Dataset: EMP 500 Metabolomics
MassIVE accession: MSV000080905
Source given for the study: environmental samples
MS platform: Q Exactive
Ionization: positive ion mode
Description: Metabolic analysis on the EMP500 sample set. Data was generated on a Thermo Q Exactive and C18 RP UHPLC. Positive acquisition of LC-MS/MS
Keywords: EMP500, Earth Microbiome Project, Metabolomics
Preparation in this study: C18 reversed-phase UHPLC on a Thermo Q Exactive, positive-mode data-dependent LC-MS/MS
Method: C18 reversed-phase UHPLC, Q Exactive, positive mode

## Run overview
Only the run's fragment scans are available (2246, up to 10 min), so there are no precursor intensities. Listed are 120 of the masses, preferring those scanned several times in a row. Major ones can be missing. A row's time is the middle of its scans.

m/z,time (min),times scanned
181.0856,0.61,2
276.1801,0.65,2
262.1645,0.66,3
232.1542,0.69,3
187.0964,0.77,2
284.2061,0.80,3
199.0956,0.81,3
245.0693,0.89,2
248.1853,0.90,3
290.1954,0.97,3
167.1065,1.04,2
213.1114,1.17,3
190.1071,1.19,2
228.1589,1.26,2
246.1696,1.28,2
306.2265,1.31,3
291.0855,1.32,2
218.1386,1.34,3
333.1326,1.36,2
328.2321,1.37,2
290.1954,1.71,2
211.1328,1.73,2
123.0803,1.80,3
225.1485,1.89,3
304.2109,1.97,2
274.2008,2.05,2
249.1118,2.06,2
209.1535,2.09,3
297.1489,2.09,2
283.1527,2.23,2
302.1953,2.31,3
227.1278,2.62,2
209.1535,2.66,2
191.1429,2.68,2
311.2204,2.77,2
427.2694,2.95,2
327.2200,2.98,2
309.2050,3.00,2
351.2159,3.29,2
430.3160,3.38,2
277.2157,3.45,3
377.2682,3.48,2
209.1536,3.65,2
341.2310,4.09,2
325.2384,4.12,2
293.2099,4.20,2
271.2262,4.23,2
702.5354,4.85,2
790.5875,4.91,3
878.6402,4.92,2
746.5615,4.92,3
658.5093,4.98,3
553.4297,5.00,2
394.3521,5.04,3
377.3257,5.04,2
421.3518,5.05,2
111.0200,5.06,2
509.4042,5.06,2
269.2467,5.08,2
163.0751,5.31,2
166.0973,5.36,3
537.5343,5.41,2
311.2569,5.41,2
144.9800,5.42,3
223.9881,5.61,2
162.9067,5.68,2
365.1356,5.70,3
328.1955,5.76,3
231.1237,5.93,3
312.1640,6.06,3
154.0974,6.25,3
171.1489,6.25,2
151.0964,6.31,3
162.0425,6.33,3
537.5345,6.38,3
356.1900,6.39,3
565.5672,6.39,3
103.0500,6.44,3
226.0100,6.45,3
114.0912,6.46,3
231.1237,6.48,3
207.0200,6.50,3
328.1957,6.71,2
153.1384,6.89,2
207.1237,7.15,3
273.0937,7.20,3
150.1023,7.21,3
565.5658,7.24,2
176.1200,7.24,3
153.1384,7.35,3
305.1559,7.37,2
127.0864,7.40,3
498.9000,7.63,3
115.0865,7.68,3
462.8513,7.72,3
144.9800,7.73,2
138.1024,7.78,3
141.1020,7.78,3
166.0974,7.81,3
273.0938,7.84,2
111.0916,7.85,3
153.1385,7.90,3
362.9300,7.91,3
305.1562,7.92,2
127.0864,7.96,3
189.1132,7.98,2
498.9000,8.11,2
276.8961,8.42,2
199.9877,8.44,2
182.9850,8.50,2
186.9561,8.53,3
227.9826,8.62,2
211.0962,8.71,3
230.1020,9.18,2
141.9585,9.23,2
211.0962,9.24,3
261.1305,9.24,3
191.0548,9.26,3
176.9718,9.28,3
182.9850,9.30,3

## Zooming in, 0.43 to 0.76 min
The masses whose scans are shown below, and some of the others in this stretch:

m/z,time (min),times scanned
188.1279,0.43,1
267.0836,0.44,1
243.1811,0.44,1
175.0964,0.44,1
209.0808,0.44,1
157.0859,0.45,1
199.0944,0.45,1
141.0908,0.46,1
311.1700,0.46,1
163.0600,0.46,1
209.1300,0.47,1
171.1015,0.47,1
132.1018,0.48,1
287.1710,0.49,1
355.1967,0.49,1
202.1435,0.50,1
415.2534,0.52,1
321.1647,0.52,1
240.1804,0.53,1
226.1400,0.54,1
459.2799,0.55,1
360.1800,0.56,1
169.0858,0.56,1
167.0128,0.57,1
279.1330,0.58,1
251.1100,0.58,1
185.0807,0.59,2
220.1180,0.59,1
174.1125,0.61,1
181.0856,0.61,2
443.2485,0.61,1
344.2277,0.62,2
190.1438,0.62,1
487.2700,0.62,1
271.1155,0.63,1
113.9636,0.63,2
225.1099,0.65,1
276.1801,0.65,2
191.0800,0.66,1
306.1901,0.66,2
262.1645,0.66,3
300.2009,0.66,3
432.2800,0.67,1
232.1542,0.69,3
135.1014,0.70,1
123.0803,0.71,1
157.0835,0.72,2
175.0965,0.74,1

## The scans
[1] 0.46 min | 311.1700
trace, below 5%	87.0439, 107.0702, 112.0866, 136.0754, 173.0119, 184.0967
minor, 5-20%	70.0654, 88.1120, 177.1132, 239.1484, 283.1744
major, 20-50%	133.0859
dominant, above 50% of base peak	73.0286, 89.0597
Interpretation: Likely formula C13H26O8 ([M+H]+, ion C13H27O8+). Estimated probability 0.97.
Possible structures for C13H26O8 [M+H]+ (probability): O=COCCOCCOCCOCCOCCOCCO, p=57%; O=C(O)CCOCCOCCOCCOCCOCCO, p=3%; something else, p=40%
Fragment ions: 73.0286 C3H5O2+; 89.0597 C4H9O2+; 133.0859 C6H13O3+; 177.1132 C8H17O4+; 239.1484 C10H23O6+; 283.1744 C12H27O7+

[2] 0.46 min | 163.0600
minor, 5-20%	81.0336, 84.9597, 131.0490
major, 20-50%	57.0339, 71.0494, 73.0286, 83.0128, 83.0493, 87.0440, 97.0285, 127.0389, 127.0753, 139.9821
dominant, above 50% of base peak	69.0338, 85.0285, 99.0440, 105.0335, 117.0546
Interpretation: Composition C6H11O5+; not identified further. Estimated probability 1.00.
Fragment ions: 57.0339 C3H5O+; 69.0338 C4H5O+; 71.0494 C4H7O+; 73.0286 C3H5O2+; 81.0336 C5H5O+; 83.0128 C4H3O2+; 83.0493 C5H7O+; 85.0285 C4H5O2+; 87.0440 C4H7O2+; 97.0285 C5H5O2+; 99.0440 C5H7O2+; 117.0546 C5H9O3+; 127.0389 C6H7O3+

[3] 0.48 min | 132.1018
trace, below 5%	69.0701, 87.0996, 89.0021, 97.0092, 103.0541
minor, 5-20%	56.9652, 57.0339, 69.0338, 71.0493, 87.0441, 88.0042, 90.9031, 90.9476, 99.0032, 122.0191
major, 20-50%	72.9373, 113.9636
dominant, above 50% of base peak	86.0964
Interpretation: Likely formula C6H13NO2 ([M+H]+, ion C6H14NO2+). Estimated probability 0.94. Class: Carboxylic acids and derivatives.
Possible structures for C6H13NO2 [M+H]+ (probability): Leucine, CC(C)CC(N)C(=O)O, p=17%; Isoleucine, CCC(C)C(N)C(=O)O, p=12%; Norleucine, CCCCC(N)C(=O)O, p=5%; something else, p=66%
Fragment ions: 57.0339 C3H5O+; 69.0338 C4H5O+; 69.0701 C5H9+; 71.0493 C4H7O+; 86.0964 C5H12N+; 87.0441 C4H7O2+

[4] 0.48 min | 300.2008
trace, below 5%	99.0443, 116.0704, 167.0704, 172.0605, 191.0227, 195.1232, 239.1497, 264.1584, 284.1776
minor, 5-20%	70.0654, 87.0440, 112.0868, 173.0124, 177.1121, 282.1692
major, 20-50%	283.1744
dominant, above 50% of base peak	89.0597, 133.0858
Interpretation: Best structure, with high confidence: Hexaethylene glycol, OCCOCCOCCOCCOCCOCCO (C12H26O7, [M+NH4]+). Estimated probability 0.91. Class: Organooxygen compounds.
Possible structures for C12H26O7 [M+NH4]+ (probability): Hexaethylene glycol, OCCOCCOCCOCCOCCOCCO, p=91%; something else, p=9%
Fragment ions: 87.0440 C4H7O2+; 89.0597 C4H9O2+ (piece *CCOCCO); 133.0858 C6H13O3+ (piece *CCOCCOCCO); 283.1744 C12H27O7+

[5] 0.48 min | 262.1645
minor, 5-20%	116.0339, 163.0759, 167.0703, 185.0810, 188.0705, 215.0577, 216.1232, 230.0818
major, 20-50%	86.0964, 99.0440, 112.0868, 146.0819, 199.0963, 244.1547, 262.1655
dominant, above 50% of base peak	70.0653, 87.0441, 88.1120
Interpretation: Composition C12H24NO5+; not identified further. Estimated probability 0.97.
Fragment ions: 70.0653 C4H8N+; 86.0964 C5H12N+; 87.0441 C4H7O2+; 88.1120 C5H14N+; 99.0440 C5H7O2+; 116.0339 C4H6NO3+; 146.0819 C6H12NO3+; 163.0759 C10H11O2+; 167.0703 C9H11O3+; 185.0810 C9H13O4+; 199.0963 C10H15O4+; 216.1232 C10H18NO4+; 244.1547 C12H22NO4+; 262.1655 precursor

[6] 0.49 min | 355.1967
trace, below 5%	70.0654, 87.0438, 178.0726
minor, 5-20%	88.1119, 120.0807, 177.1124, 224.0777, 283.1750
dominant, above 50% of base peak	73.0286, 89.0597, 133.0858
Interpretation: Likely formula C15H30O9 ([M+H]+, ion C15H31O9+). Estimated probability 0.98.
Possible structures for C15H30O9 [M+H]+ (probability): O=COCCOCCOCCOCCOCCOCCOCCO (in silico), p=22%; something else, p=78%
Fragment ions: 73.0286 C3H5O2+; 87.0438 C4H7O2+; 89.0597 C4H9O2+; 133.0858 C6H13O3+; 177.1124 C8H17O4+; 283.1750 C12H27O7+

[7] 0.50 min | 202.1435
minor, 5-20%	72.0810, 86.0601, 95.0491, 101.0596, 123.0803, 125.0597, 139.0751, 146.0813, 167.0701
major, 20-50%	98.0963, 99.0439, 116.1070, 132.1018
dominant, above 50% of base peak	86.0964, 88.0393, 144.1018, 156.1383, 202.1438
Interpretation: Likely formula C10H19NO3 ([M+H]+, ion C10H20NO3+). Estimated probability 0.96.
Possible structures for C10H19NO3 [M+H]+ (probability): CC(=O)CCNC(CC(C)C)C(=O)O (in silico), p=19%; N-(5-Methyl-3-oxohexyl)alanine, CC(C)CC(=O)CCNC(C)C(=O)O, p=4%; something else, p=77%
Fragment ions: 72.0810 C4H10N+; 86.0601 C4H8NO+; 86.0964 C5H12N+; 88.0393 C3H6NO2+; 95.0491 C6H7O+; 98.0963 C6H12N+; 99.0439 C5H7O2+; 101.0596 C5H9O2+; 116.1070 C6H14NO+; 123.0803 C8H11O+; 125.0597 C7H9O2+; 132.1018 C6H14NO2+; 139.0751 C8H11O2+; 144.1018 C7H14NO2+; 146.0813 C6H12NO3+; 156.1383 C9H18NO+; 202.1438 precursor

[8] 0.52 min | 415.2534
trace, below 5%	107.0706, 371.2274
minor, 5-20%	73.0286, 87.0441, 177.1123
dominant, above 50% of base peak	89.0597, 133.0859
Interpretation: Formula C18H38O10, ion [M+H]+. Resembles Nonaethylene glycol (OCCOCCOCCOCCOCCOCCOCCOCCOCCO) but not peak for peak; possibly an isomer.
Fragment ions: 87.0441 C4H7O2+; 89.0597 C4H9O2+; 107.0706 C4H11O3+; 133.0859 C6H13O3+; 177.1123 C8H17O4+; 371.2274 C16H35O9+

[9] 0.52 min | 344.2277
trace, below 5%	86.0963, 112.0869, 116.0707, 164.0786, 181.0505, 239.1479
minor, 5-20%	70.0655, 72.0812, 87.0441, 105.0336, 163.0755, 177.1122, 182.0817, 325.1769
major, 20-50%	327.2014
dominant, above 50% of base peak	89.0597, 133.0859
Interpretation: Best structure, with high confidence: heptaethylene glycol, OCCOCCOCCOCCOCCOCCOCCO (C14H30O8, [M+NH4]+). Estimated probability 0.93.
Possible structures for C14H30O8 [M+NH4]+ (probability): heptaethylene glycol, OCCOCCOCCOCCOCCOCCOCCO, p=93%; something else, p=7%
Fragment ions: 87.0441 C4H7O2+; 89.0597 C4H9O2+ (piece *CCOCCO); 105.0336 C7H5O+; 133.0859 C6H13O3+ (piece *CCOCCOCCO); 163.0755 C10H11O2+; 177.1122 C8H17O4+ (piece *CCOCCOCCOCCO); 182.0817 C9H12NO3+; 327.2014 C14H31O8+

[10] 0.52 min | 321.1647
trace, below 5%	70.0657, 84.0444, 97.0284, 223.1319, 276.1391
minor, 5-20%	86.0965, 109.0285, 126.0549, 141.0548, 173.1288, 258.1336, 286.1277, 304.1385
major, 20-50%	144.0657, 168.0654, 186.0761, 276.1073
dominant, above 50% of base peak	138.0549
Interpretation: Likely formula C13H24N2O7 ([M+H]+, ion C13H25N2O7+). Estimated probability 0.77.
Fragment ions: 86.0965 C5H12N+; 109.0285 C6H5O2+; 126.0549 C6H8NO2+; 138.0549 C7H8NO2+; 141.0548 C7H9O3+; 144.0657 C6H10NO3+; 168.0654 C8H10NO3+; 173.1288 C8H17N2O2+; 186.0761 C8H12NO4+; 258.1336 C12H20NO5+; 276.1073 C11H18NO7+; 286.1277 C13H20NO6+; 304.1385 C13H22NO7+

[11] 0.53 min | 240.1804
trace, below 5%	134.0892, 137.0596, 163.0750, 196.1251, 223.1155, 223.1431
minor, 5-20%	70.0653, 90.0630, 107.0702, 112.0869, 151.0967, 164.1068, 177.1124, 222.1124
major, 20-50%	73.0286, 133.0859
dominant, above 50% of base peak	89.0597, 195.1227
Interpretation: Tentatively 3,6,9,12-Tetraoxatetradecan-1-ol, CCOCCOCCOCCOCCO (C10H22O5, [M+NH4]+). Estimated probability 0.53. Class: Organooxygen compounds.
Possible structures for C10H22O5 [M+NH4]+ (probability): 3,6,9,12-Tetraoxatetradecan-1-ol, CCOCCOCCOCCOCCO, p=53%; something else, p=47%
Fragment ions: 73.0286 C3H5O2+; 89.0597 C4H9O2+; 107.0702 C4H11O3+; 151.0967 C6H15O4+; 177.1124 C8H17O4+; 195.1227 C8H19O5+

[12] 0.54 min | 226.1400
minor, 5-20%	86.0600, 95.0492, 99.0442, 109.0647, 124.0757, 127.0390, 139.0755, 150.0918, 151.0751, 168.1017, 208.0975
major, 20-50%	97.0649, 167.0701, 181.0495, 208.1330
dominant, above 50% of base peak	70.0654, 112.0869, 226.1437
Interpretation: Low-mass fragments fit 86.0600 C4H8NO+, 70.0654 C4H8N+. Possible markers: 70.0654 (proline immonium).

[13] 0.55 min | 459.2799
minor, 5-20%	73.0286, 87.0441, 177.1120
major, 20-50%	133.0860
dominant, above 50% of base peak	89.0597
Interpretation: Tentatively decaethylene glycol, OCCOCCOCCOCCOCCOCCOCCOCCOCCOCCO (C20H42O11, [M+H]+). Estimated probability 0.67.
Possible structures for C20H42O11 [M+H]+ (probability): decaethylene glycol, OCCOCCOCCOCCOCCOCCOCCOCCOCCOCCO, p=67%; something else, p=33%
Fragment ions: 73.0286 C3H5O2+; 87.0441 C4H7O2+; 89.0597 C4H9O2+; 133.0860 C6H13O3+; 177.1120 C8H17O4+

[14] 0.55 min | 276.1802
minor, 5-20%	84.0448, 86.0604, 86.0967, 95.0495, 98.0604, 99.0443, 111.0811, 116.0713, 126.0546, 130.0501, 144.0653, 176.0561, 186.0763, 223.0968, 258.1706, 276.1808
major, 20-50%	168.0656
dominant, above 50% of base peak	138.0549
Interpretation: Likely formula C13H25NO5 ([M+H]+, ion C13H26NO5+). Estimated probability 0.80.
Fragment ions: 84.0448 C4H6NO+; 86.0604 C4H8NO+; 86.0967 C5H12N+; 95.0495 C6H7O+; 98.0604 C5H8NO+; 99.0443 C5H7O2+; 111.0811 C7H11O+; 116.0713 C5H10NO2+; 126.0546 C6H8NO2+; 130.0501 C5H8NO3+; 138.0549 C7H8NO2+; 144.0653 C6H10NO3+; 176.0561 C6H10NO5+; 258.1706 C13H24NO4+; 276.1808 precursor

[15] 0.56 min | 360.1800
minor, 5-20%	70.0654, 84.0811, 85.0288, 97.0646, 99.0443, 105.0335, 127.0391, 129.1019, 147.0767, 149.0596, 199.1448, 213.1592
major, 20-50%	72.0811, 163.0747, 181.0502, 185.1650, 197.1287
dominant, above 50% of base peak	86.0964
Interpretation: Best ion formula, uncertain: C20H26NO5+. A better scan would help confirm this. Estimated probability 0.74.
Fragment ions: 85.0288 C4H5O2+; 97.0646 C6H9O+; 99.0443 C5H7O2+; 105.0335 C7H5O+; 127.0391 C6H7O3+; 149.0596 C9H9O2+; 163.0747 C10H11O2+; 181.0502 C9H9O4+

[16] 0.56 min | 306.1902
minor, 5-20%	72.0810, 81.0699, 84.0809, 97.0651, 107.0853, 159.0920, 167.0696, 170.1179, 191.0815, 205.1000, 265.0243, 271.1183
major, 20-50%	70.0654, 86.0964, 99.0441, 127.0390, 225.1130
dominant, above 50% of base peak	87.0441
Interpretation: Likely formula C14H27NO6 ([M+H]+, ion C14H28NO6+). Estimated probability 0.86.
Possible structures for C14H27NO6 [M+H]+ (probability): amiprilose, CN(C)CCCOC1C(C(O)CO)OC2OC(C)(C)OC21, p=35%; something else, p=65%
Fragment ions: 70.0654 C4H8N+; 72.0810 C4H10N+; 81.0699 C6H9+; 84.0809 C5H10N+; 86.0964 C5H12N+; 87.0441 C4H7O2+; 97.0651 C6H9O+; 99.0441 C5H7O2+; 107.0853 C8H11+; 127.0390 C6H7O3+; 167.0696 C9H11O3+; 170.1179 C9H16NO2+; 225.1130 C12H17O4+

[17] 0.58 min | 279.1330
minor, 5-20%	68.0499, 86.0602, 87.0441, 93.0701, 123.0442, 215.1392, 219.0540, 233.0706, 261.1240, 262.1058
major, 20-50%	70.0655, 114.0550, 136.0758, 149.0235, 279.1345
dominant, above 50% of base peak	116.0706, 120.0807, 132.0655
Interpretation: Tentatively tyrosyl-proline, NC(Cc1ccc(O)cc1)C(=O)N1CCCC1C(=O)O or a related isomer (C14H18N2O4, [M+H]+). Estimated probability 0.69.
Possible structures for C14H18N2O4 [M+H]+ (probability): tyrosyl-proline, NC(Cc1ccc(O)cc1)C(=O)N1CCCC1C(=O)O, p=31%; NC(Cc1ccccc1)C(=O)N1CC(O)CC1C(=O)O, p=12%; something else, p=57%
Fragment ions: 68.0499 C4H6N+; 70.0655 C4H8N+; 86.0602 C4H8NO+; 87.0441 C4H7O2+; 93.0701 C7H9+; 114.0550 C5H8NO2+; 116.0706 C5H10NO2+; 120.0807 C8H10N+; 123.0442 C7H7O2+; 132.0655 C5H10NO3+; 136.0758 C8H10NO+; 149.0235 C8H5O3+; 261.1240 C14H17N2O3+; 262.1058 C14H16NO4+; 279.1345 precursor

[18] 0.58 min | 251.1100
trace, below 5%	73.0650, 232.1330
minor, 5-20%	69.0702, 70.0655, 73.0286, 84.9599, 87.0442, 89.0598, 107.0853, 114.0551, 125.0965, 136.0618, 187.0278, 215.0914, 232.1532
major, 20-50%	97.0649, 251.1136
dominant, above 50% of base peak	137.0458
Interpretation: Low-mass fragments fit 125.0965 C8H13O+, 114.0551 C5H8NO2+, 107.0853 C8H11+, 89.0598 C4H9O2+, 87.0442 C4H7O2+, 73.0286 C3H5O2+, 70.0655 C4H8N+, 69.0702 C5H9+.

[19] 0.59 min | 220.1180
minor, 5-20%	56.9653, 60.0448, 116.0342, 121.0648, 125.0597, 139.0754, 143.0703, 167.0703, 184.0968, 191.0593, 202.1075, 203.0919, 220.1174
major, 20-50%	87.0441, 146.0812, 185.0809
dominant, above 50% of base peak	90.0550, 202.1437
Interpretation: Likely formula C9H17NO5 ([M+H]+, ion C9H18NO5+). Estimated probability 0.82.
Possible structures for C9H17NO5 [M+H]+ (probability): pantothenic acid, CC(C)(CO)C(O)C(=O)NCCC(=O)O, p=14%; something else, p=86%
Fragment ions: 60.0448 C2H6NO+; 87.0441 C4H7O2+; 90.0550 C3H8NO2+; 116.0342 C4H6NO3+; 121.0648 C8H9O+; 125.0597 C7H9O2+; 139.0754 C8H11O2+; 143.0703 C7H11O3+; 146.0812 C6H12NO3+; 167.0703 C9H11O3+; 184.0968 C9H14NO3+; 185.0809 C9H13O4+; 202.1075 C9H16NO4+; 203.0919 C9H15O5+; 220.1174 precursor

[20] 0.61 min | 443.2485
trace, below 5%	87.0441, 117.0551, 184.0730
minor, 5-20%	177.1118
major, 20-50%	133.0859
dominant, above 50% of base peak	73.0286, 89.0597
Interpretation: Likely formula C19H38O11 ([M+H]+, ion C19H39O11+). Estimated probability 0.76.
Possible structures for C19H38O11 [M+H]+ (probability): O=COCCOCCOCCOCCOCCOCCOCCOCCOCCO (in silico), p=17%; O=C(O)CCOCCOCCOCCOCCOCCOCCOCCOCCO, p=5%; something else, p=78%
Fragment ions: 73.0286 C3H5O2+; 87.0441 C4H7O2+; 89.0597 C4H9O2+; 133.0859 C6H13O3+; 177.1118 C8H17O4+

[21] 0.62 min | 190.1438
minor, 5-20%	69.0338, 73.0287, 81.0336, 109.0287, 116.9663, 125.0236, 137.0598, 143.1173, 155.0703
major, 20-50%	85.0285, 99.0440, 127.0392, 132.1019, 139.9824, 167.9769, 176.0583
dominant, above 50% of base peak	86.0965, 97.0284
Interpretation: Tentatively CC(C)CC(NC(C)CO)C(=O)O or a related isomer (C9H19NO3, [M+H]+). Estimated probability 0.50.
Possible structures for C9H19NO3 [M+H]+ (probability): CC(C)CC(NC(C)CO)C(=O)O, p=25%; CCC(C)C(NC(C)CO)C(=O)O, p=8%; something else, p=67%
Fragment ions: 69.0338 C4H5O+; 73.0287 C3H5O2+; 81.0336 C5H5O+; 85.0285 C4H5O2+; 86.0965 C5H12N+; 97.0284 C5H5O2+; 99.0440 C5H7O2+; 132.1019 C6H14NO2+

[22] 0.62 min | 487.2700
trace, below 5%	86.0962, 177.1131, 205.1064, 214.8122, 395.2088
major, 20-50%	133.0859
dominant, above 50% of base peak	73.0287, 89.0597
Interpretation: Low-mass fragments fit 89.0597 C4H9O2+, 73.0287 C3H5O2+. Possible markers: 89.0597 (polyethylene glycol unit). Ranked ion formulas (unconfirmed): C28H39O7+, score 0.47.

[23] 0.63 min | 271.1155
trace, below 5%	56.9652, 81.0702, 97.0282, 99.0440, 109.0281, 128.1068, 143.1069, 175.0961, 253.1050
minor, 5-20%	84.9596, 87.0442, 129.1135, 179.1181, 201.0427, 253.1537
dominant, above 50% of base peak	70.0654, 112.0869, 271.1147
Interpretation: Low-mass fragments fit 87.0442 C4H7O2+, 70.0654 C4H8N+. Possible markers: 70.0654 (proline immonium).

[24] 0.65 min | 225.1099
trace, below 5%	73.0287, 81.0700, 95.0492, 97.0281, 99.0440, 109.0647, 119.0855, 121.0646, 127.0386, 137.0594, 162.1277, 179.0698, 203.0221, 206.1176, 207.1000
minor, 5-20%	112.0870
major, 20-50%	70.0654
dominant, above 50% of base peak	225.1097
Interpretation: Precursor loses H2O to 207.1000. Low-mass fragments fit 81.0700 C6H9+, 73.0287 C3H5O2+, 70.0654 C4H8N+. Possible markers: 70.0654 (proline immonium).

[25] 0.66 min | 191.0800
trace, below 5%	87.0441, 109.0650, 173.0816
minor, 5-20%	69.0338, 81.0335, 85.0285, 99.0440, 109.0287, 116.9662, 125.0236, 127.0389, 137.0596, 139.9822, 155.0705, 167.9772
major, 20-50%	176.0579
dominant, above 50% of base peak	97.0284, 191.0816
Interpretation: Likely formula C10H10N2O2 ([M+H]+, ion C10H11N2O2+). Estimated probability 0.82.
Fragment ions: 69.0338 C4H5O+; 81.0335 C5H5O+; 85.0285 C4H5O2+; 87.0441 C4H7O2+; 97.0284 C5H5O2+; 99.0440 C5H7O2+; 109.0287 C6H5O2+; 109.0650 C7H9O+; 137.0596 C8H9O2+; 176.0579 C9H8N2O2+•; 191.0816 precursor

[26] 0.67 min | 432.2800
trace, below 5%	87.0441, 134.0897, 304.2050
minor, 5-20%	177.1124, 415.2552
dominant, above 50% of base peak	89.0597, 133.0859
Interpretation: Likely Nonaethylene glycol, OCCOCCOCCOCCOCCOCCOCCOCCOCCO (C18H38O10, [M+NH4]+). Estimated probability 0.88. Class: Organooxygen compounds.
Possible structures for C18H38O10 [M+NH4]+ (probability): Nonaethylene glycol, OCCOCCOCCOCCOCCOCCOCCOCCOCCO, p=88%; something else, p=12%
Fragment ions: 89.0597 C4H9O2+ (piece *CCOCCO); 133.0859 C6H13O3+ (piece *CCOCCOCCO); 177.1124 C8H17O4+ (piece *CCOCCOCCOCCO); 415.2552 C18H39O10+

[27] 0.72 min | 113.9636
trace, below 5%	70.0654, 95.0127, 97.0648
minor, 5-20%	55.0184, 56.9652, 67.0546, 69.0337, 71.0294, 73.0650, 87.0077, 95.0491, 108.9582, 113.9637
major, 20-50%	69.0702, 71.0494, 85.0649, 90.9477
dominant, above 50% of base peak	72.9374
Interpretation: Reads as iron adduct ion (FeC2H4NO+). A better scan would help confirm this. Estimated probability 0.85.

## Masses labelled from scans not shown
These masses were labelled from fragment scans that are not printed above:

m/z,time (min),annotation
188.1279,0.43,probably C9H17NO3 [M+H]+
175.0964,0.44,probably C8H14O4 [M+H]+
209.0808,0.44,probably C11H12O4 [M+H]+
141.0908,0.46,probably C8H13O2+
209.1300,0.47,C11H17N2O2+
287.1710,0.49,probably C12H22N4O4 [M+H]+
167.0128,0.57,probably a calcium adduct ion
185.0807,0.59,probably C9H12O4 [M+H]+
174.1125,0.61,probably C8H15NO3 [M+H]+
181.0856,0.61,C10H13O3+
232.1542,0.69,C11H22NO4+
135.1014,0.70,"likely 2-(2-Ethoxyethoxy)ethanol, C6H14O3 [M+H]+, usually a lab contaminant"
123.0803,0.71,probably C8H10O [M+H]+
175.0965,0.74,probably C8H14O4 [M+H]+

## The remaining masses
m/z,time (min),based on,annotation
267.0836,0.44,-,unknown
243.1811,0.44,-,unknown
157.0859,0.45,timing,probably [M+H-H2O]+ of the molecule that gives 175.0964 (C8H14O4)
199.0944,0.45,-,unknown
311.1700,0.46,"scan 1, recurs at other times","probably C13H26O8 [M+H]+ (perhaps background, or a peak's tail)"
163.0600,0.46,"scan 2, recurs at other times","C6H11O5+ (perhaps background, or a peak's tail)"
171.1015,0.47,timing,probably [M+H-NH3]+ of the molecule that gives 188.1279 (C9H17NO3)
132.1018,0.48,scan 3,probably C6H13NO2 [M+H]+
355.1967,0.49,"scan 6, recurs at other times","probably C15H30O9 [M+H]+ (perhaps background, or a peak's tail)"
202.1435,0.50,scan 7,probably C10H19NO3 [M+H]+
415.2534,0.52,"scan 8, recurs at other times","tentatively Nonaethylene glycol or an isomer, C18H38O10 [M+H]+, usually a lab contaminant (perhaps background, or a peak's tail)"
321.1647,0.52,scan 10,probably C13H24N2O7 [M+H]+
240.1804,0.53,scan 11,"tentatively 3,6,9,12-Tetraoxatetradecan-1-ol, C10H22O5 [M+NH4]+, usually a lab contaminant"
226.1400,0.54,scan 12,unknown
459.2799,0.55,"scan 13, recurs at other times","tentatively decaethylene glycol, C20H42O11 [M+H]+, usually a lab contaminant (perhaps background, or a peak's tail)"
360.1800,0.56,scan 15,tentatively C20H26NO5+
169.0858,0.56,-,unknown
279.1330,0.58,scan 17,"tentatively tyrosyl-proline or an isomer, C14H18N2O4 [M+H]+"
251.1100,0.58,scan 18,unknown
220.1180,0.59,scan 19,probably C9H17NO5 [M+H]+
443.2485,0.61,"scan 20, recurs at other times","probably C19H38O11 [M+H]+ (perhaps background, or a peak's tail)"
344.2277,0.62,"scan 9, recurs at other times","heptaethylene glycol, C14H30O8 [M+NH4]+, usually a lab contaminant (perhaps background, or a peak's tail)"
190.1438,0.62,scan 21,"tentatively CC(C)CC(NC(C)CO)C(=O)O or an isomer, C9H19NO3 [M+H]+"
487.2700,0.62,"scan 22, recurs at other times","unknown (perhaps background, or a peak's tail)"
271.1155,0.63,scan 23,unknown
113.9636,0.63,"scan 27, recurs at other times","probably an iron adduct ion (perhaps background, or a peak's tail)"
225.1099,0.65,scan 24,unknown
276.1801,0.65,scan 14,probably C13H25NO5 [M+H]+
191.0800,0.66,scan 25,probably C10H10N2O2 [M+H]+
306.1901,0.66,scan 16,probably C14H27NO6 [M+H]+
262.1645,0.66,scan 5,C12H24NO5+
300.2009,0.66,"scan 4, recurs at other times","Hexaethylene glycol, C12H26O7 [M+NH4]+, usually a lab contaminant (perhaps background, or a peak's tail)"
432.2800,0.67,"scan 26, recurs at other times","likely Nonaethylene glycol, C18H38O10 [M+NH4]+, usually a lab contaminant (perhaps background, or a peak's tail)"
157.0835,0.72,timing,"probably [M+Na]+ of the molecule that gives 135.1014 (likely 2-(2-Ethoxyethoxy)ethanol), usually a lab contaminant"

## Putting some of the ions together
- At 0.43 min, 2 masses probably come from one molecule, C9H17NO3: 188.1279 [M+H]+ and 171.1015 [M+H-NH3]+.
- At 0.44 min, 2 masses probably come from one molecule, C8H14O4: 175.0964 [M+H]+ and 157.0859 [M+H-H2O]+.
- At 0.70 min, 2 masses probably come from one molecule, likely 2-(2-Ethoxyethoxy)ethanol (C6H14O3), usually a lab contaminant: 135.1014 [M+H]+ and 157.0835 [M+Na]+.